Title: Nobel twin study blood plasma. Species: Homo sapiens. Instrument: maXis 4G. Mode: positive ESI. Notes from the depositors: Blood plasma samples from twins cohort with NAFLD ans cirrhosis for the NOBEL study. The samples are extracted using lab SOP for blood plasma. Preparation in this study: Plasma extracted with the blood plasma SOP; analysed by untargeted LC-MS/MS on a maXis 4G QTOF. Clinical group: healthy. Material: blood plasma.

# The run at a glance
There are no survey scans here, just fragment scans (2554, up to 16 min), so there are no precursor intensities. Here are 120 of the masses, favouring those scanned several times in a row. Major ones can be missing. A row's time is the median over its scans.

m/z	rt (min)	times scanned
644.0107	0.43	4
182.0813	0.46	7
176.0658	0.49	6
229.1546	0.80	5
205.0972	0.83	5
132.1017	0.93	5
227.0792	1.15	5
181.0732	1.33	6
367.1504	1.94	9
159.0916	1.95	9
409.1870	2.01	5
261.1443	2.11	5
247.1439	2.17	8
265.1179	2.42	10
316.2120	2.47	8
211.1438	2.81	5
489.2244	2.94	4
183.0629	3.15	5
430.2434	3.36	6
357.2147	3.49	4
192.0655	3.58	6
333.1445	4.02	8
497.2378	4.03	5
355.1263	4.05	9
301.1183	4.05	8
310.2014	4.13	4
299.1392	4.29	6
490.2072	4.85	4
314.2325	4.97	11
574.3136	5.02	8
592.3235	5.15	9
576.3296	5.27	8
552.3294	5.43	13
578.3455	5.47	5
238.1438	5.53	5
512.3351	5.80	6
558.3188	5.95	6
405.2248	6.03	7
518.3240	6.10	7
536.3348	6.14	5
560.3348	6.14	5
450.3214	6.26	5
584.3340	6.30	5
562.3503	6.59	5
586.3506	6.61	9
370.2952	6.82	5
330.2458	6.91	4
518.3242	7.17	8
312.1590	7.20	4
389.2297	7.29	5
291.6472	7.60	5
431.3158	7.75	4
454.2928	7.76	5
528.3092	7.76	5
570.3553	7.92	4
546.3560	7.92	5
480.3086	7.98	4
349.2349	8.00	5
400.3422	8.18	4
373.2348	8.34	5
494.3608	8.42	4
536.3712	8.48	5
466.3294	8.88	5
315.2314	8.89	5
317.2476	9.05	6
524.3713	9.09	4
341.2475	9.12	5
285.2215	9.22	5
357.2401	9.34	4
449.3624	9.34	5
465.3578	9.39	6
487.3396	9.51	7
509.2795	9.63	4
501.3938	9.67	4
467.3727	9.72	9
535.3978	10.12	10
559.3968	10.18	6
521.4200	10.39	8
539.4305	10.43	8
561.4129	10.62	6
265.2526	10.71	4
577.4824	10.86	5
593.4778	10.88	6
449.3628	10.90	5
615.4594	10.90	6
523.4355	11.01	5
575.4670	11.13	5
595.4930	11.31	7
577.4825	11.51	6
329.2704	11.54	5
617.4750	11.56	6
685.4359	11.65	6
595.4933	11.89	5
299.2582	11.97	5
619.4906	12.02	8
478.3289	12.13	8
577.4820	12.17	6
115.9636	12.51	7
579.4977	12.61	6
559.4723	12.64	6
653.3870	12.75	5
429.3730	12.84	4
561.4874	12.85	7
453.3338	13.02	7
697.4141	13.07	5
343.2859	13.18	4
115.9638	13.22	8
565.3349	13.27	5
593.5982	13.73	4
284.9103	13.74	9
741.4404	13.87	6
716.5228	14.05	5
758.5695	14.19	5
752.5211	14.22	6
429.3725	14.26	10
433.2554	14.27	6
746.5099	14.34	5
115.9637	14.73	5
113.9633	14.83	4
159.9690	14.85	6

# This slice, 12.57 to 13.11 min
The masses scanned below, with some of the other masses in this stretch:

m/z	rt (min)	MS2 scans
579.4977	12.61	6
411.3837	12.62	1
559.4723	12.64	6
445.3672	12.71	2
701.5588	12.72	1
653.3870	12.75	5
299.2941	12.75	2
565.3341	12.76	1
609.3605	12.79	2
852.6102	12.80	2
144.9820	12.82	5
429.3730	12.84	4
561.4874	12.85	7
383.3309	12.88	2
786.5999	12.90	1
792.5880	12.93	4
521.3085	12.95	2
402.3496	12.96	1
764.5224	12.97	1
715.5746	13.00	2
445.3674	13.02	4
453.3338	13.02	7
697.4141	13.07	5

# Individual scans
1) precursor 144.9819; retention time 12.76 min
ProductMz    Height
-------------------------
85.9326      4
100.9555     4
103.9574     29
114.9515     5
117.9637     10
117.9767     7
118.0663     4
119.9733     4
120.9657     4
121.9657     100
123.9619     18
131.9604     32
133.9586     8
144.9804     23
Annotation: Likely inorganic or metal-containing ion.

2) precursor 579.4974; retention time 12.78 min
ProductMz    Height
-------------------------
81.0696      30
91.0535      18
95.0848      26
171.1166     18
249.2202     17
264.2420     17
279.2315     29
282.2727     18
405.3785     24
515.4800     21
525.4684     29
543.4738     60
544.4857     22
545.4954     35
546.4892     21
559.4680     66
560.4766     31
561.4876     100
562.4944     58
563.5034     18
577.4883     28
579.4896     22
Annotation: Ion formula probably C36H67O5+.

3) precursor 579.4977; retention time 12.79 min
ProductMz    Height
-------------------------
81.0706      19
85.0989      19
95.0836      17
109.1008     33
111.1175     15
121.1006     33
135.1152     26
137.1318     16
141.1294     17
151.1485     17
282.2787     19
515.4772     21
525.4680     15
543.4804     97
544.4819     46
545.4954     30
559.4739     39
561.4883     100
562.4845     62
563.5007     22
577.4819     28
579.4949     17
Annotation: Composition C36H67O5+; not identified further. A better scan would help confirm this.

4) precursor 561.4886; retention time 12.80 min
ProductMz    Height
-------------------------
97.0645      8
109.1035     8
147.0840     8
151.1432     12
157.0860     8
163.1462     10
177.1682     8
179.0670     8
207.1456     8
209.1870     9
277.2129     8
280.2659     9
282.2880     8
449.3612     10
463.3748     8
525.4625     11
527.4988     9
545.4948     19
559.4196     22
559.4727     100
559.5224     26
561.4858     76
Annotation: Ion formula probably C36H65O4+.

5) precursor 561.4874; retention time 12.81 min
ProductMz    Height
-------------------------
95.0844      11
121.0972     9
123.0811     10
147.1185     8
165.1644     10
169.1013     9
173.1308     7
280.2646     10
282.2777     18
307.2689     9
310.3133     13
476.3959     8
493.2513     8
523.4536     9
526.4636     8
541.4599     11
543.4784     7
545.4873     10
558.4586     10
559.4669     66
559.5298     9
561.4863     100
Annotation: Ion formula probably C36H65O4+.

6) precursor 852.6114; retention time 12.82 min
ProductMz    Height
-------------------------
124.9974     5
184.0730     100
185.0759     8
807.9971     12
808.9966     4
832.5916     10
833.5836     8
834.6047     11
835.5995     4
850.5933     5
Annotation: Ion formula probably C48H87NO9P+. Another ion of the same compound would help confirm this.
Peak formulas, by exact mass:
  184.0730 C5H15NO4P+

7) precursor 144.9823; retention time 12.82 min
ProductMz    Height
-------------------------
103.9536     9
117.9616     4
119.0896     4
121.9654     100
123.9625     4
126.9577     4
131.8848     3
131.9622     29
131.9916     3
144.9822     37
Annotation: Likely inorganic or metal-containing ion.

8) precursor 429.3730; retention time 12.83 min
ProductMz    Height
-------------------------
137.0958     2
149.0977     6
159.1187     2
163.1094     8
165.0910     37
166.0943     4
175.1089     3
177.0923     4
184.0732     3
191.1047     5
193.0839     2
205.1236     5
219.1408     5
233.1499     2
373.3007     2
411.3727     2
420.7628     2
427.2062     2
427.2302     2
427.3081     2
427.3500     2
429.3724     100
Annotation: Composition C29H49O2+; not identified further. A better scan would help confirm this.
Peak formulas, by exact mass:
  137.0958 C9H13O+
  165.0910 C10H13O2+
  429.3724 precursor

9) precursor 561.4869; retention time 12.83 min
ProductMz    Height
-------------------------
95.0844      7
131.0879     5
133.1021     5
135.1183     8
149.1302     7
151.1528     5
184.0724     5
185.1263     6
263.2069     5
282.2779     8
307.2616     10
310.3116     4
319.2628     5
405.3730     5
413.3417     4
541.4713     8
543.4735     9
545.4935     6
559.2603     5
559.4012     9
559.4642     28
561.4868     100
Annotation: Ion formula probably C36H65O4+.

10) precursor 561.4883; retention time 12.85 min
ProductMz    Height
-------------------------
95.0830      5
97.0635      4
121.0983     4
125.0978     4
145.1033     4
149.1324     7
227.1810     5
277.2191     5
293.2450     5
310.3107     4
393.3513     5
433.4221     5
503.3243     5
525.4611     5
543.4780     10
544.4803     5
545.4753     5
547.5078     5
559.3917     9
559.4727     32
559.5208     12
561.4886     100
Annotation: Ion formula probably C36H65O4+.

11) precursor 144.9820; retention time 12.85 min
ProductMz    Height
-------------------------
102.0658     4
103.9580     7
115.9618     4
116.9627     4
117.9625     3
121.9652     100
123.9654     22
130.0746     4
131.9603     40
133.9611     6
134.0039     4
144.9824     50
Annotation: Likely inorganic or metal-containing ion.

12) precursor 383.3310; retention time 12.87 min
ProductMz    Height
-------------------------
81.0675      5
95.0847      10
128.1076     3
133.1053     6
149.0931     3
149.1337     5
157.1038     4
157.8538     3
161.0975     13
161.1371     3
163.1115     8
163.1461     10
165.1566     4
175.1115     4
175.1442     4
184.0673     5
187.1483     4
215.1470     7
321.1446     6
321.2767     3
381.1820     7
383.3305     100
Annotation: Ion formula probably C27H43O+. A better scan would help confirm this.

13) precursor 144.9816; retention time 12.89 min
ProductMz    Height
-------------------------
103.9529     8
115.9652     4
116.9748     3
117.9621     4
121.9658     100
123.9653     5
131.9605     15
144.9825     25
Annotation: Likely inorganic or metal-containing ion.

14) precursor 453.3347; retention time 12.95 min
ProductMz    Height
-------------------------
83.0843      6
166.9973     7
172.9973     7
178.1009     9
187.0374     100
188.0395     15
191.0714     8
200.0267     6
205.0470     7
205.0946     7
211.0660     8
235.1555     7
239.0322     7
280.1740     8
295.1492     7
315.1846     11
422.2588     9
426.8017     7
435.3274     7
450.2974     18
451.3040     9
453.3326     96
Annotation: Ion formula probably C28H46NaO3+. Another ion of the same compound would help confirm this.

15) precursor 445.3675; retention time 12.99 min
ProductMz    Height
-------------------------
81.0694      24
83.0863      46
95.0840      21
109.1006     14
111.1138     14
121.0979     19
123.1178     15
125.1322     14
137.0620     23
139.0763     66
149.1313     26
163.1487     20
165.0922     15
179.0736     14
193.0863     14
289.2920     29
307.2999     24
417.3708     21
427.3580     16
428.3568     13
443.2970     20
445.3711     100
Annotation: Low-mass fragments fit 125.1322 C9H17+, 109.1006 C8H13+, 81.0694 C6H9+.

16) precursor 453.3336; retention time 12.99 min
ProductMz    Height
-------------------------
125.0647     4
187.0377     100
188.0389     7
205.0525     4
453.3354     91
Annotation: Ion formula probably C28H46NaO3+. Another ion of the same compound would help confirm this.

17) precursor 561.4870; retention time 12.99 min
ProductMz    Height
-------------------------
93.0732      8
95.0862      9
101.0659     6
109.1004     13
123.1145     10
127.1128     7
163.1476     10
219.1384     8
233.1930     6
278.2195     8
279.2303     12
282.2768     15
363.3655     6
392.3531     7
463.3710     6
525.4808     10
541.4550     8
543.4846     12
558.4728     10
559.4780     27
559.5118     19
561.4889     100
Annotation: Ion formula probably C36H65O4+. A better scan would help confirm this.

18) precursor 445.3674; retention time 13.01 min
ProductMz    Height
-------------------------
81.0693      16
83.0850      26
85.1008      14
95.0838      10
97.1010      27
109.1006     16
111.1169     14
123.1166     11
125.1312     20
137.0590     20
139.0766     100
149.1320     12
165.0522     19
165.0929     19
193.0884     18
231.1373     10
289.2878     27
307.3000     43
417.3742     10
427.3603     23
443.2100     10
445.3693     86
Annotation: Composition C29H49O3+; not identified further.
Peak formulas, by exact mass:
  81.0693 C6H9+
  83.0850 C6H11+
  85.1008 C6H13+
  97.1010 C7H13+
  109.1006 C8H13+
  111.1169 C8H15+
  123.1166 C9H15+
  137.0590 C8H9O2+
  149.1320 C11H17+
  231.1373 C15H19O2+
  289.2878 C21H37+
  307.3000 C21H39O+
  445.3693 precursor
Possible structures for C29H48O3 [M+H]+ (probability):
  CC(=CCC1=C(C)C(=O)C2(C)OC2(C)C1=O)CCCC(C)CCCC(C)CCCC(C)C (0.07)
  Cc1c(C)c2c(c(C=O)c1O)CCC(C)(CCCC(C)CCCC(C)CCCC(C)C)O2 (0.04)
  other (0.89)

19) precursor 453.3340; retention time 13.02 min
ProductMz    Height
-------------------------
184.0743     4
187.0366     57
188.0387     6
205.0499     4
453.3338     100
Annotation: Ion formula probably C28H46NaO3+. Another ion of the same compound would help confirm this.
Peak formulas, by exact mass:
  187.0366 C9H8NaO3+
  453.3338 precursor

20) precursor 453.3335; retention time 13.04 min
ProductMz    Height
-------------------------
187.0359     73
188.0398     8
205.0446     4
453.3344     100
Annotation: Ion formula probably C28H46NaO3+. Another ion of the same compound would help confirm this.
Peak formulas, by exact mass:
  187.0359 C9H8NaO3+
  453.3344 precursor

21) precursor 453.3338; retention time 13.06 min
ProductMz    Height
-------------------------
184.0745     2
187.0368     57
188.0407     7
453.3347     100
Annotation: Ion formula probably C28H46NaO3+. Another ion of the same compound would help confirm this.
Peak formulas, by exact mass:
  187.0368 C9H8NaO3+
  453.3347 precursor

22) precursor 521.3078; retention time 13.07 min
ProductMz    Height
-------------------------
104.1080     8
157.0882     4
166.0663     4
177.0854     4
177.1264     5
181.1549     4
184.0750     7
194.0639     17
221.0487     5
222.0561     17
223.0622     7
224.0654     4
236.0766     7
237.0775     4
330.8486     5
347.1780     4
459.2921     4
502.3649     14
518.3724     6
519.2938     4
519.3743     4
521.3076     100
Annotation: Likely siloxane background ion. A better scan would help confirm this.

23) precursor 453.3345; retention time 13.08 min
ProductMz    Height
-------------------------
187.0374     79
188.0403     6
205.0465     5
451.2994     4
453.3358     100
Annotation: Ion formula probably C28H46NaO3+. Another ion of the same compound would help confirm this.

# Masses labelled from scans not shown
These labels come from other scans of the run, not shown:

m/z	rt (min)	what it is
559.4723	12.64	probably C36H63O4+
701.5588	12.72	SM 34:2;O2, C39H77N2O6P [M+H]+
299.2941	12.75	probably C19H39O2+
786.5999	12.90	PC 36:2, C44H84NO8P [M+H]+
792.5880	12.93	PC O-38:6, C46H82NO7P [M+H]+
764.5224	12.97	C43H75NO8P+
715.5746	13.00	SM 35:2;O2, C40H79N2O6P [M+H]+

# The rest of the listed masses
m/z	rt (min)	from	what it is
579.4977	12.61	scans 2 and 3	tentatively C36H67O5+
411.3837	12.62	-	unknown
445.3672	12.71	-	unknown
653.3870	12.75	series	probably a PEG-type polymer or detergent, one of a series with steps of C2H4O
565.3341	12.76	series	probably a PEG-type polymer or detergent, one of a series with steps of C2H4O
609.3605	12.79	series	probably a PEG-type polymer or detergent, one of a series with steps of C2H4O
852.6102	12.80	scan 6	tentatively C48H87NO9P+
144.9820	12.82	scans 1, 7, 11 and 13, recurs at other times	probably an inorganic or metal-containing ion (perhaps background, or a peak's tail)
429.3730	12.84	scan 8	probably C29H49O2+
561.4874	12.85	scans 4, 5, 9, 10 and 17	tentatively C36H65O4+
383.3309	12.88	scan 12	tentatively C27H43O+
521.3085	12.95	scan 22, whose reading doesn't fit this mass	probably a PEG-type polymer or detergent, one of a series with steps of C2H4O
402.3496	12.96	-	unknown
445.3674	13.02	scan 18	C29H49O3+
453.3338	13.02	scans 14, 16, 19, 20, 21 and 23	tentatively C28H46NaO3+
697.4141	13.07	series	probably a PEG-type polymer or detergent, one of a series with steps of C2H4O